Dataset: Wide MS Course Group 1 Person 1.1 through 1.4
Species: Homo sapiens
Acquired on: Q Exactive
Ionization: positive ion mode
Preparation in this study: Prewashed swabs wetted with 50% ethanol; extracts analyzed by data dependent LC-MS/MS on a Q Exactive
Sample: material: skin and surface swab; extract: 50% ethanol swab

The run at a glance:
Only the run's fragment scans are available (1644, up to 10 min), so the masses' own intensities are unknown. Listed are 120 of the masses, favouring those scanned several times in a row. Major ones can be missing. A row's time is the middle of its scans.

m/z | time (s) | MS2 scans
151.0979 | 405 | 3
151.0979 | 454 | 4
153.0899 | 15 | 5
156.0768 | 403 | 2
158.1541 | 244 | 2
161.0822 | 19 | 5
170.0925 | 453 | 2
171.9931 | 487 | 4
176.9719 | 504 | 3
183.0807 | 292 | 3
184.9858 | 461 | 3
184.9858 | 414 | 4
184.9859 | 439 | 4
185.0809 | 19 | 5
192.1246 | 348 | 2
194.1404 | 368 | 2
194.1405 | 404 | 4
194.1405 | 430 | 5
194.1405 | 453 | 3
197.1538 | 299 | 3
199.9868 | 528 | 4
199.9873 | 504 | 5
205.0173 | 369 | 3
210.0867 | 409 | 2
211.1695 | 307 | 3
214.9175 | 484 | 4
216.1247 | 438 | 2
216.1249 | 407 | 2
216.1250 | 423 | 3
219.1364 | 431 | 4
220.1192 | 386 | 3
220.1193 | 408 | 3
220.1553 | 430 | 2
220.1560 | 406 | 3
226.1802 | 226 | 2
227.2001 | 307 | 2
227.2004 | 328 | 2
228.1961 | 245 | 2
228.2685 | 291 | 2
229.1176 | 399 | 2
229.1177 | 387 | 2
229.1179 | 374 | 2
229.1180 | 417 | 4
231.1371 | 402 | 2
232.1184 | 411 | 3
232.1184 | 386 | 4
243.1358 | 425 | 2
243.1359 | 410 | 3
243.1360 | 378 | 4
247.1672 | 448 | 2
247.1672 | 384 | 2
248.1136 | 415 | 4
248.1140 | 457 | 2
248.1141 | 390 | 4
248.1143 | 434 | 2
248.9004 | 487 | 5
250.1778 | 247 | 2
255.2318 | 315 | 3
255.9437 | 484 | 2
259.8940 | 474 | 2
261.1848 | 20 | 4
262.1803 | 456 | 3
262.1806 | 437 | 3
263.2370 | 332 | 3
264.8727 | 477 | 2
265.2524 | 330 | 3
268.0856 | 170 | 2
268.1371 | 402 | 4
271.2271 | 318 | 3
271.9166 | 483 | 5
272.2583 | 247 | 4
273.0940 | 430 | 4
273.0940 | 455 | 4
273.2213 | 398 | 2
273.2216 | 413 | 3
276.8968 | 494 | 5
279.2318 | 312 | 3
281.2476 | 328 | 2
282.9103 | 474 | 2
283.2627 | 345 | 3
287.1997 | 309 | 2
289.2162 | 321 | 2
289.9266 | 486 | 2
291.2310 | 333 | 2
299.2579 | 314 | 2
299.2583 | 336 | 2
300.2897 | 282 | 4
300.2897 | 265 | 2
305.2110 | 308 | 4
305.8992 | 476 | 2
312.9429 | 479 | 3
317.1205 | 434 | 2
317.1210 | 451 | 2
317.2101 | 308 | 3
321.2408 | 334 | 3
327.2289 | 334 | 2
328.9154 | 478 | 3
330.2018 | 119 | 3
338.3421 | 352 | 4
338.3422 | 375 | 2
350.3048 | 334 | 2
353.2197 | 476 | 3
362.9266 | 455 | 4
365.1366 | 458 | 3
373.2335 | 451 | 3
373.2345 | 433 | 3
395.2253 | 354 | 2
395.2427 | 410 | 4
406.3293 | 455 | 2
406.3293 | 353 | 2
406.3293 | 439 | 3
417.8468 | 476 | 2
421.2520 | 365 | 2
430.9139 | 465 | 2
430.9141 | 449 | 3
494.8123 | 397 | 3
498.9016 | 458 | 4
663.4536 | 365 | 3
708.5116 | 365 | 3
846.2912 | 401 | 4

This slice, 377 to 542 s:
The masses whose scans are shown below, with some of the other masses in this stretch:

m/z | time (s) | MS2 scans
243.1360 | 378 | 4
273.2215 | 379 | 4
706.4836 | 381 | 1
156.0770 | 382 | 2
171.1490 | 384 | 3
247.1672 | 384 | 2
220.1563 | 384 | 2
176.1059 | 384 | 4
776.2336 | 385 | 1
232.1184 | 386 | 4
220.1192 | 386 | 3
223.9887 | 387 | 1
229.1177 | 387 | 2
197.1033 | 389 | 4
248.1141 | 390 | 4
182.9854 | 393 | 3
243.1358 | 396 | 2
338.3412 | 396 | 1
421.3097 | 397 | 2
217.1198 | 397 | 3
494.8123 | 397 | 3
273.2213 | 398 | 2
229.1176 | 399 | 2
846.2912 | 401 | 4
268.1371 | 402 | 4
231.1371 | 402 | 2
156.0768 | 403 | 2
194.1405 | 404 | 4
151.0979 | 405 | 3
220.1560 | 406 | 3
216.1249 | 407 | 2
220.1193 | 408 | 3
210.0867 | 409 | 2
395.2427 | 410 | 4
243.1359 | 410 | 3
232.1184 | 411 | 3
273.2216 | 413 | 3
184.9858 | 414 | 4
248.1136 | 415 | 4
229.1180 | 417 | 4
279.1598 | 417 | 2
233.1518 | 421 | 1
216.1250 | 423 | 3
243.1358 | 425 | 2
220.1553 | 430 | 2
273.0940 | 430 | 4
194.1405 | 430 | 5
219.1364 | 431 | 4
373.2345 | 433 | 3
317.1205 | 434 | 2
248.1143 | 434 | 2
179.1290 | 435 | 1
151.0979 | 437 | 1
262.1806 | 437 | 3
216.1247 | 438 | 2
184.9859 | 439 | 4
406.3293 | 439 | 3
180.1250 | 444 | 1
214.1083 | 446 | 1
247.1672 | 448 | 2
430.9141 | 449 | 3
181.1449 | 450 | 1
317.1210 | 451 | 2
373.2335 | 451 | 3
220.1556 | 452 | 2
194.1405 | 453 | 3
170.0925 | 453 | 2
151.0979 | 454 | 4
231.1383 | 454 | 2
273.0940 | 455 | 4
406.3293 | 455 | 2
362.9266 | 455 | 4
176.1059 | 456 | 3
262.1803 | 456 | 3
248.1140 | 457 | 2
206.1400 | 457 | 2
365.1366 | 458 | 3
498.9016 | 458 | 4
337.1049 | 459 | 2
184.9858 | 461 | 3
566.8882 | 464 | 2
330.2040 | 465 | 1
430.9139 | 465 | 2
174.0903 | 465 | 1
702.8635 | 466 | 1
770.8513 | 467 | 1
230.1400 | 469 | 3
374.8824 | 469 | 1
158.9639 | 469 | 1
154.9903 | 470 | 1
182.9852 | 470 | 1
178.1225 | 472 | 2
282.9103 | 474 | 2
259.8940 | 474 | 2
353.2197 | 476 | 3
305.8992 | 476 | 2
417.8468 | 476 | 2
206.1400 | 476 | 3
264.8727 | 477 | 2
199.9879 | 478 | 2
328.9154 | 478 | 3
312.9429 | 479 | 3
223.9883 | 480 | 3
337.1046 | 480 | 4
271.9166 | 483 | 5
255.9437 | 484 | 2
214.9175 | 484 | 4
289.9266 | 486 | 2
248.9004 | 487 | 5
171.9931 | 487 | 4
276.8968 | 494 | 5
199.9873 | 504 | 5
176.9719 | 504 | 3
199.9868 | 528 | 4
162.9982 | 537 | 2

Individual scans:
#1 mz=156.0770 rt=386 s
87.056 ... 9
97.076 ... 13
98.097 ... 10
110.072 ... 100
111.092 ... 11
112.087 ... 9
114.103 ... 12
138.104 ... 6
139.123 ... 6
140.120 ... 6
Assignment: [M+H]+ of C6H9N3O2; best candidate, uncertain: histidine, NC(Cc1c[nH]cn1)C(=O)O. (p = 0.54).
Assigned peaks:
- 87.056: C3H7N2O+ (loss of C3H3NO)
- 97.076: C5H9N2+ (loss of CHNO2)
- 110.072: C5H8N3+ (loss of CH2O2)
- 112.087: C5H10N3+ (loss of CO2)
Possible structures for C6H9N3O2 [M+H]+ (probability):
- histidine, NC(Cc1c[nH]cn1)C(=O)O: 54%
- other: 46%

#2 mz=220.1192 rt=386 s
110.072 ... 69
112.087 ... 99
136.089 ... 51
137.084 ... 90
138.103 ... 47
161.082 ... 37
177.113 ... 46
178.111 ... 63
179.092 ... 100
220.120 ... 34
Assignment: Ion formula probably C10H14N5O+. (p = 0.69).
Assigned peaks:
- 110.072: C5H8N3+ (loss of C5H6N2O)
- 112.087: C5H10N3+ (loss of C5H4N2O)
- 137.084: C8H11NO+•
- 138.103: C7H12N3+ (loss of C3H2N2O)
- 161.082: C8H9N4+ (loss of C2H5NO)
- 179.092: C8H11N4O+ (loss of C2H3N)
- 220.120: precursor

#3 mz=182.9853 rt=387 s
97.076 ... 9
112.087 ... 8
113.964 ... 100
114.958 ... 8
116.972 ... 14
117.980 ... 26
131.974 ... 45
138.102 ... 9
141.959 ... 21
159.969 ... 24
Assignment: Likely inorganic or metal-containing ion. (p = 0.80)

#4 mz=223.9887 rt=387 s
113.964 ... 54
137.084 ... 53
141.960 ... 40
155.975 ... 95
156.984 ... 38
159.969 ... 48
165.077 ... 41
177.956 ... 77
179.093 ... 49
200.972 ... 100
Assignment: Likely inorganic or metal-containing ion. A better scan would help confirm this. (p = 0.78)

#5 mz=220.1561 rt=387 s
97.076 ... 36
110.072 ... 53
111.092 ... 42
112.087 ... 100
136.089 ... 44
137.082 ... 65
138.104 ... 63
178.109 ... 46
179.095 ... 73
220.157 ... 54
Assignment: Ion formula probably C11H18N5+.

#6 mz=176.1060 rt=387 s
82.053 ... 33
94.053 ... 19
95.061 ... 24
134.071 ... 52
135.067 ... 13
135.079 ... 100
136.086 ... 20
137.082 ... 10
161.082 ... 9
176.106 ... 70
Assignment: By mass alone: 137.082 C6H9N4+, 135.067 C6H7N4+, 134.071 C7H8N3+.

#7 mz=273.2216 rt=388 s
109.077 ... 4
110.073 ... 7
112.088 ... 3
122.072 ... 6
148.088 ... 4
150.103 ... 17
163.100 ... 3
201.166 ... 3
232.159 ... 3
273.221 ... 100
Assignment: Ion formula probably C19H29O+. A better scan would help confirm this.

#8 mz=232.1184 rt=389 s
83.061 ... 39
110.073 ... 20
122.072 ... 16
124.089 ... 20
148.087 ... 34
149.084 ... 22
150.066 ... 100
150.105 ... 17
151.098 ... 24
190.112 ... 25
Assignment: By mass alone: 150.066 C7H8N3O+, 148.087 C8H10N3+, 122.072 C6H8N3+, 83.061 C4H7N2+.

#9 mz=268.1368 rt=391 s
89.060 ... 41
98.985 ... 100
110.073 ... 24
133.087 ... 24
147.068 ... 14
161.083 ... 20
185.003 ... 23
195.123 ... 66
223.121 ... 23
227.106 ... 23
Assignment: By mass alone: 89.060 C4H9O2+. Commonly read as 89.060 (polyethylene glycol unit), though other structures fit.

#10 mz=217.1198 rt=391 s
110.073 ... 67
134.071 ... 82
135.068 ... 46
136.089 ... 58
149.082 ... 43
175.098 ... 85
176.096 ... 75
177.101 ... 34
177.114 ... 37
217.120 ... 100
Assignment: Ion formula probably C10H13N6+. A better scan would help confirm this.

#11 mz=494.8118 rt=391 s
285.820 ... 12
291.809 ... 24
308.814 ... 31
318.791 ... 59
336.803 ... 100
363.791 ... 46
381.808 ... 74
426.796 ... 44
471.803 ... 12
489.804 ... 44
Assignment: Likely inorganic or metal-containing ion. (p = 0.80)

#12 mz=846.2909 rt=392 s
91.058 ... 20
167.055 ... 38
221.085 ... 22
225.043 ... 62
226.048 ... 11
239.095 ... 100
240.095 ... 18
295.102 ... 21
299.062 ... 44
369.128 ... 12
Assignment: Likely siloxane background ion. (p = 0.95)

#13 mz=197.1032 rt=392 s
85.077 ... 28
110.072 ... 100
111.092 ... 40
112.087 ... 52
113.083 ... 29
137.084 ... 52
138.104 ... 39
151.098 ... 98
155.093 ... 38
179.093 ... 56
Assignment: Ion C8H13N4O2+, likely [M+H]+ of C8H12N4O2; structure open. (p = 0.84).
Assigned peaks:
- 85.077: C4H9N2+ (loss of C4H4N2O2)
- 110.072: C5H8N3+ (loss of C3H5NO2)
- 111.092: C6H11N2+ (loss of C2H2N2O2)
- 112.087: C5H10N3+ (loss of C3H3NO2)
- 113.083: C4H9N4+ (loss of C4H4O2)
- 151.098: C7H11N4+ (loss of CH2O2)
- 155.093: C6H11N4O+ (loss of C2H2O)
- 179.093: C8H11N4O+ (loss of H2O)
Possible structures for C8H12N4O2 [M+H]+ (probability):
- 2-acetamido-3-(1H-imidazol-5-yl)propanamide, CC(=O)NC(Cc1cnc[nH]1)C(N)=O: 9%
- N-acetyl-2-amino-3-(1H-imidazol-5-yl)propanamide, CC(=O)NC(=O)C(N)Cc1cnc[nH]1: 6%
- CC(=N)NC(Cc1cnc[nH]1)C(=O)O (in silico): 3%
- other: 82%

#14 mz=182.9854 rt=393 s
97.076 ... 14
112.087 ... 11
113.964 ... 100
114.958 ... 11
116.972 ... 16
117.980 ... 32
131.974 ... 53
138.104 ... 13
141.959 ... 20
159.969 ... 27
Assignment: Likely inorganic or metal-containing ion. (p = 0.80)

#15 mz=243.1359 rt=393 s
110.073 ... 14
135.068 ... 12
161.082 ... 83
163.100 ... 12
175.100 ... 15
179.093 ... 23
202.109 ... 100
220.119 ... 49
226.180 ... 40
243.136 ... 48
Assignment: The ion is C12H15N6+. Another ion of the same compound would help confirm this.

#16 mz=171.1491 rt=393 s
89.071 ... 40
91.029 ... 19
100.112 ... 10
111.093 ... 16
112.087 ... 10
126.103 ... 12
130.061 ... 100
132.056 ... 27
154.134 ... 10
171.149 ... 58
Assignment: Ion formula probably C9H19N2O+. This spectrum alone may not be enough to confirm it. Much of the strong signal is not assigned to this ion.

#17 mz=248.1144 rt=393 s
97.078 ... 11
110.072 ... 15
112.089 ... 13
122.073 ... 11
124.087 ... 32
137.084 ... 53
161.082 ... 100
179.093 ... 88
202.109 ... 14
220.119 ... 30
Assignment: Mass differences fit CO to 220.119, CH2O2 to 202.109. Candidate ion formulas, none certain: C11H14N5O2+ 0.83. If right, neutral C11H13N5O2, [M+H]+. If C11H14N5O2+: fragments: 220.119 C10H14N5O+, 202.109 C10H12N5+, 179.093 C8H11N4O+, 161.082 C8H9N4+, 124.087 C6H10N3+, 110.072 C5H8N3+.

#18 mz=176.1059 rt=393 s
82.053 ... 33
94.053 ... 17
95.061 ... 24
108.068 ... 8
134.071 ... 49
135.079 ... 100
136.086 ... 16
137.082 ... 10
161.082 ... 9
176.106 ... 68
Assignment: By mass alone: 134.071 C7H8N3+.

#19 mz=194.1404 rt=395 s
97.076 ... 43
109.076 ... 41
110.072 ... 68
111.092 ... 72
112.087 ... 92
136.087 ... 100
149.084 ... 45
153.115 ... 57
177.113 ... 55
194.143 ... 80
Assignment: Mass differences fit NH3 to 177.113, C2H7N to 149.084. Candidate ion formulas, none certain: C9H16N5+ 0.77. If right, neutral C9H15N5, [M+H]+. If C9H16N5+: peaks explained: 136.087 C7H10N3+, 112.087 C5H10N3+, 111.092 C6H11N2+, 110.072 C5H8N3+, 109.076 C6H9N2+, 97.076 C5H9N2+.

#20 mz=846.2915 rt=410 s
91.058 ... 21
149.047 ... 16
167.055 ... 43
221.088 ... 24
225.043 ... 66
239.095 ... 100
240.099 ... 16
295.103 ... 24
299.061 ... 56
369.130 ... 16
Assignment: Likely siloxane background ion. (p = 0.95)

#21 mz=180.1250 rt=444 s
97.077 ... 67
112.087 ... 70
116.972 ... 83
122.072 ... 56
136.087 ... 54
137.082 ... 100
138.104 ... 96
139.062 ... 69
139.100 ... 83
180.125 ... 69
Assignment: Ion formula probably C8H14N5+.

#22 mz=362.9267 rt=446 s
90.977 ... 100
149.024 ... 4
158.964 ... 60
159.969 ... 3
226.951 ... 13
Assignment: Likely salt cluster ion. (p = 0.94)

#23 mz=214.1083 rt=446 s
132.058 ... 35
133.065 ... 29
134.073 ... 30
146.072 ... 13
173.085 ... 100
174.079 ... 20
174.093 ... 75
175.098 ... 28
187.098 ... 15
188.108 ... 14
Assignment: Ion formula probably C11H12N5+. This spectrum alone may not be enough to confirm it. Much of the strong signal is not assigned to this ion.

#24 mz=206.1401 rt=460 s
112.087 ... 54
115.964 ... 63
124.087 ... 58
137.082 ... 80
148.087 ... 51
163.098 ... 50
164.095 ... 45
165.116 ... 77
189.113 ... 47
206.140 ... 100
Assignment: Ion formula probably C10H16N5+.

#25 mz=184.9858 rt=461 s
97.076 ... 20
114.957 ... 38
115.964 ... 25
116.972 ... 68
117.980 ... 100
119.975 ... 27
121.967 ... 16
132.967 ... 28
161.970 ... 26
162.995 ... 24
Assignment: Likely inorganic or metal-containing ion. (p = 0.80)

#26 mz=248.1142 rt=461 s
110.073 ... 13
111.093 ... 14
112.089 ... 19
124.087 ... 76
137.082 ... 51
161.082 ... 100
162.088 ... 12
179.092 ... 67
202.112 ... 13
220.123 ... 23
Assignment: Ion formula probably C11H14N5O2+. (p = 0.61).
Assigned peaks:
- 124.087: C6H10N3+ (loss of C5H4N2O2)
- 137.082: C6H9N4+ (loss of C5H5NO2)
- 161.082: C8H9N4+ (loss of C3H5NO2)
- 179.092: C8H11N4O+ (loss of C3H3NO)

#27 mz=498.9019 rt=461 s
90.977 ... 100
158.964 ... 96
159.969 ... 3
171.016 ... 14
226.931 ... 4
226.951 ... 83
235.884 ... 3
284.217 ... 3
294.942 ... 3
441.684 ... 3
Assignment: Likely salt cluster ion. (p = 0.96)

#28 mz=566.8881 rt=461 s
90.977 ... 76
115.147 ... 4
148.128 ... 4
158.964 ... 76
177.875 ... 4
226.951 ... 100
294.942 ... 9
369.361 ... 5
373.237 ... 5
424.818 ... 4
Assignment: Likely salt cluster ion. (p = 0.80)

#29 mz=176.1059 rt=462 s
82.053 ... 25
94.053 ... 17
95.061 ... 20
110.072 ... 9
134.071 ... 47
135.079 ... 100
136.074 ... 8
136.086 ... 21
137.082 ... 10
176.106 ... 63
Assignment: By mass alone: 137.082 C6H9N4+, 134.071 C7H8N3+, 110.072 C5H8N3+.

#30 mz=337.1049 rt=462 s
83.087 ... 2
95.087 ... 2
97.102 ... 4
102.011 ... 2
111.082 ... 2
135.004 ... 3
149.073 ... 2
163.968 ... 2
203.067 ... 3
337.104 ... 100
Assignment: Ion formula probably C18H18NaO5+. A better scan would help confirm this.

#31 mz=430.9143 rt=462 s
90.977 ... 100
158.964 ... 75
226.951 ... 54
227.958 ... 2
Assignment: Likely salt cluster ion. (p = 0.84)

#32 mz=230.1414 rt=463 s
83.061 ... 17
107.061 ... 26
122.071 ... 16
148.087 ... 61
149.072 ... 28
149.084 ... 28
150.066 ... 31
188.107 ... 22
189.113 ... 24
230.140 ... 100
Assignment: By mass alone: 122.071 C6H8N3+, 107.061 C6H7N2+, 83.061 C4H7N2+.

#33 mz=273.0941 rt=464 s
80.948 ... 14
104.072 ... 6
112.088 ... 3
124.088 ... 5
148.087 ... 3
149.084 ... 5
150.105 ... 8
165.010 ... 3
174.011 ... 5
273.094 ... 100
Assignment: By mass alone: 148.087 C8H10N3+.

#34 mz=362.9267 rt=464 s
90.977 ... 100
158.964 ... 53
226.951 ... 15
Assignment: Likely salt cluster ion. (p = 0.94)

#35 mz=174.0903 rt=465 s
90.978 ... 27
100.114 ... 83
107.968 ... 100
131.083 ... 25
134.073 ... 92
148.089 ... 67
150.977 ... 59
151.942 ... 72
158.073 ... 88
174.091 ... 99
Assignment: Unassigned.

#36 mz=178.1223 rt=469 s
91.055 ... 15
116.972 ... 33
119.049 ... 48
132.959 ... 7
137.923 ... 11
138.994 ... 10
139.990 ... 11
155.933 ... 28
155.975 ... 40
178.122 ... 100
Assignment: Ion formula probably C11H16NO+.

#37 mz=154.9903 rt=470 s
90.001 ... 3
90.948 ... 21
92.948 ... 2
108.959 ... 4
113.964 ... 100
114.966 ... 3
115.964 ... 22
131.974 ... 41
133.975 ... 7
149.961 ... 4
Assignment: Likely inorganic or metal-containing ion. (p = 0.80)

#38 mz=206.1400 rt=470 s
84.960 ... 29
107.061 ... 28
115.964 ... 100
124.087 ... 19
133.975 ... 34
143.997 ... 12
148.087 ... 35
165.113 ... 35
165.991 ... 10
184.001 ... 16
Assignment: The ion is C10H16N5+. A better scan would help confirm this. Much of the strong signal is not assigned to this ion.

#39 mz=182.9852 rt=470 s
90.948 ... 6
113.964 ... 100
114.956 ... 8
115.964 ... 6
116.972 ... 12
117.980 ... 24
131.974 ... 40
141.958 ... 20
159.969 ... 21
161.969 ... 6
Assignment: Likely inorganic or metal-containing ion. (p = 0.80)

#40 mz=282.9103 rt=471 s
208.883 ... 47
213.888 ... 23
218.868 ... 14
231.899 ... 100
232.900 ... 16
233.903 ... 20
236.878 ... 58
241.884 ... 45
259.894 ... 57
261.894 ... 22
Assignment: Likely inorganic or metal-containing ion. (p = 0.80)

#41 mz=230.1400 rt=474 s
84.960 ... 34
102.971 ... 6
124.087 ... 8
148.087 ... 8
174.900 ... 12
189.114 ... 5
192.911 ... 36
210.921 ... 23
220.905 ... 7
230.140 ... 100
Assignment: Ion formula probably C12H16N5+. Much of the strong signal is not assigned to this ion.

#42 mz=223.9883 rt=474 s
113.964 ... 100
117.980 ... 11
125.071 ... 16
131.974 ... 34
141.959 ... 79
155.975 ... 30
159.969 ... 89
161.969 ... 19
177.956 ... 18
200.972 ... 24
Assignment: Likely inorganic or metal-containing ion. (p = 0.80)

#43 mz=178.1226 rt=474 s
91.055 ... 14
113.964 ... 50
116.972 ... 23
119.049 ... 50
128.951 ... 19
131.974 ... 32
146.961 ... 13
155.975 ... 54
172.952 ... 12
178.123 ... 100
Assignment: Ion formula probably C11H16NO+. Much of the strong signal is not assigned to this ion.

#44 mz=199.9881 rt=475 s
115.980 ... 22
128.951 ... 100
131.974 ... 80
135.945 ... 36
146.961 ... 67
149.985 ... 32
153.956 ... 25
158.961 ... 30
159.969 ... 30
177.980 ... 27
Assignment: Likely inorganic or metal-containing ion. (p = 0.80)

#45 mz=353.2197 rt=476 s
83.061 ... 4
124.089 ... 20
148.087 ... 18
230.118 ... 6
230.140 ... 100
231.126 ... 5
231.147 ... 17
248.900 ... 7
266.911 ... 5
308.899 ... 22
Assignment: Probably not a sample metabolite as such: magnesium adduct ion, MgC13H35N3O4S+. (p = 0.71)

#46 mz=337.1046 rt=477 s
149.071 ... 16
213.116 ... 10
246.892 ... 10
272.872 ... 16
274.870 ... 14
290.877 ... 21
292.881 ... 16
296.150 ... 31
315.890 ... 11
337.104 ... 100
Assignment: Ion formula probably C18H18NaO5+. Another ion of the same compound would help confirm this. Much of the strong signal is not assigned to this ion.

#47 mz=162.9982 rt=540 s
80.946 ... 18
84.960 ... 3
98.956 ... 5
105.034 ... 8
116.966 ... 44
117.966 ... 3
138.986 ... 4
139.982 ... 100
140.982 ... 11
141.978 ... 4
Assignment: Likely inorganic or metal-containing ion. (p = 0.80)

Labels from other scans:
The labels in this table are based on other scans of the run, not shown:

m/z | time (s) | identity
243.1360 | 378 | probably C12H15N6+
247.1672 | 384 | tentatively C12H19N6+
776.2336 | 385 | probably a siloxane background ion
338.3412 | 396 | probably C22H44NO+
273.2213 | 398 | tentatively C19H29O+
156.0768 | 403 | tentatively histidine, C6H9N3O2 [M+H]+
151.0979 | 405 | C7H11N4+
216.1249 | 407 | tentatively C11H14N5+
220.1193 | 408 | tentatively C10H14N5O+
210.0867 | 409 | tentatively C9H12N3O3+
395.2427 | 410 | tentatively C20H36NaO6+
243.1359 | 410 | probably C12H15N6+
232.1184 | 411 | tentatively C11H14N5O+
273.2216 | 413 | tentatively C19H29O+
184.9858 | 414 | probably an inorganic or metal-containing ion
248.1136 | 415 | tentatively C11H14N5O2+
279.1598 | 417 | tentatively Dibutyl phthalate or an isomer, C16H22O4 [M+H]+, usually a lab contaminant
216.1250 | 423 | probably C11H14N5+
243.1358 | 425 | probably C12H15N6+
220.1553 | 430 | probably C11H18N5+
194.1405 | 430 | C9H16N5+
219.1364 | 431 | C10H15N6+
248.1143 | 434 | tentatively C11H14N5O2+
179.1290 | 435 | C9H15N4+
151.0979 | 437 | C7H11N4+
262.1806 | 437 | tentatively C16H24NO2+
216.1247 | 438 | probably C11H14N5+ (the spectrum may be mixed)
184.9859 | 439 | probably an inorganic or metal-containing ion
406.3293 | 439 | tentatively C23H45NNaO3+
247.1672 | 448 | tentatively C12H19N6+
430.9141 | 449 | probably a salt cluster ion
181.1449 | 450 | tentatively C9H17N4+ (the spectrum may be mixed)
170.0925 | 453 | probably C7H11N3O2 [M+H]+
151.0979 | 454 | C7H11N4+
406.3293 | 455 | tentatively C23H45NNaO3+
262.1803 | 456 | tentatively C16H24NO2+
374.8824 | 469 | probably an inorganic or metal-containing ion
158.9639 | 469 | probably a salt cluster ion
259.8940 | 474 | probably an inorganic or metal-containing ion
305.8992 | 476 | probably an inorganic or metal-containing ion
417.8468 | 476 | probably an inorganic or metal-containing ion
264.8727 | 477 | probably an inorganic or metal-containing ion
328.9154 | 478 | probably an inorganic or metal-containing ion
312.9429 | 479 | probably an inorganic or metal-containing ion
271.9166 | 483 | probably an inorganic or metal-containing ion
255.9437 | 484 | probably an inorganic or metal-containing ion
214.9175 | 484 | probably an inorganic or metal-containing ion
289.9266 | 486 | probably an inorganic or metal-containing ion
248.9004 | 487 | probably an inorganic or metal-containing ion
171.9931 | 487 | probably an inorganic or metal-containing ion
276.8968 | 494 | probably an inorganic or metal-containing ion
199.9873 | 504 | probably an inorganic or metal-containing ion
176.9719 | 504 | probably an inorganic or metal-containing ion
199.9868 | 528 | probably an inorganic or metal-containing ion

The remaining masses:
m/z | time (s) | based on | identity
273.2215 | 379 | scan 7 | tentatively C19H29O+
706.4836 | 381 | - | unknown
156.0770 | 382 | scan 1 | tentatively histidine, C6H9N3O2 [M+H]+
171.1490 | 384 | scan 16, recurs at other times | tentatively C9H19N2O+ (the spectrum may be mixed) (perhaps background, or a peak's tail)
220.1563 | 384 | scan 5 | tentatively C11H18N5+
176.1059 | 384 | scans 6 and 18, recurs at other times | unknown (perhaps background, or a peak's tail)
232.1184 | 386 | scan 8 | unknown
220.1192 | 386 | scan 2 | tentatively C10H14N5O+
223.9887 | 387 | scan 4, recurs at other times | probably an inorganic or metal-containing ion (perhaps background, or a peak's tail)
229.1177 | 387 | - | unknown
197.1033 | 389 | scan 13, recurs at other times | probably C8H12N4O2 [M+H]+ (perhaps background, or a peak's tail)
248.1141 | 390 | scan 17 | unknown
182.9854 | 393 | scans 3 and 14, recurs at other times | probably an inorganic or metal-containing ion (perhaps background, or a peak's tail)
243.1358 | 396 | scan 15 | probably C12H15N6+
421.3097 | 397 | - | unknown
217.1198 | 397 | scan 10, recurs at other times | tentatively C10H13N6+ (perhaps background, or a peak's tail)
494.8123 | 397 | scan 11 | probably an inorganic or metal-containing ion
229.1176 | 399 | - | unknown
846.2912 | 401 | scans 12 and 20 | probably a siloxane background ion
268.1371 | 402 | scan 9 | unknown
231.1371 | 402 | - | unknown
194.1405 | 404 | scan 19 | unknown
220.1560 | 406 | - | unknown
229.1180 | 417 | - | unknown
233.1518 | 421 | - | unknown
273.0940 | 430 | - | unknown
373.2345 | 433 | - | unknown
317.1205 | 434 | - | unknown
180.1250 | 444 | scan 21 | tentatively C8H14N5+
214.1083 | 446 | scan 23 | tentatively C11H12N5+ (the spectrum may be mixed)
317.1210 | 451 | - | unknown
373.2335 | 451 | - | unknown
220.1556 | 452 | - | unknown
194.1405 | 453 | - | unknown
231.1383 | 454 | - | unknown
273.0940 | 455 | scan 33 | unknown
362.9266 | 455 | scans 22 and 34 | probably a salt cluster ion
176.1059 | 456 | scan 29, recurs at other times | unknown (perhaps background, or a peak's tail)
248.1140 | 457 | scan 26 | tentatively C11H14N5O2+
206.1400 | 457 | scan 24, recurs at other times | tentatively C10H16N5+ (perhaps background, or a peak's tail)
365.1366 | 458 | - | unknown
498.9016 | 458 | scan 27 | probably a salt cluster ion
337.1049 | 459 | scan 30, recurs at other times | tentatively C18H18NaO5+ (perhaps background, or a peak's tail)
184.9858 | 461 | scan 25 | probably an inorganic or metal-containing ion
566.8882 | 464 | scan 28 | probably a salt cluster ion
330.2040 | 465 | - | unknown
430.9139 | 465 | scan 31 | probably a salt cluster ion
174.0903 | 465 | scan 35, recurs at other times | unknown (perhaps background, or a peak's tail)
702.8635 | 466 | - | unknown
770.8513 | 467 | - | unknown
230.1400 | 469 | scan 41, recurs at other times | tentatively C12H16N5+ (the spectrum may be mixed) (perhaps background, or a peak's tail)
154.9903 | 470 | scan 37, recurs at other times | probably an inorganic or metal-containing ion (perhaps background, or a peak's tail)
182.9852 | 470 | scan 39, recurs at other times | probably an inorganic or metal-containing ion (perhaps background, or a peak's tail)
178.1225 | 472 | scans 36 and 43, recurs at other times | tentatively C11H16NO+ (perhaps background, or a peak's tail)
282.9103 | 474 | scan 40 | probably an inorganic or metal-containing ion
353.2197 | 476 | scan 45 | probably a magnesium adduct ion
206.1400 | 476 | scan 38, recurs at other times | probably C10H16N5+ (the spectrum may be mixed) (perhaps background, or a peak's tail)
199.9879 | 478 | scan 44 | probably an inorganic or metal-containing ion
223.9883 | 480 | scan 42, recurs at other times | probably an inorganic or metal-containing ion (perhaps background, or a peak's tail)
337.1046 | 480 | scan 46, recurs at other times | tentatively C18H18NaO5+ (the spectrum may be mixed) (perhaps background, or a peak's tail)
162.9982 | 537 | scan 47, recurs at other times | probably an inorganic or metal-containing ion (perhaps background, or a peak's tail)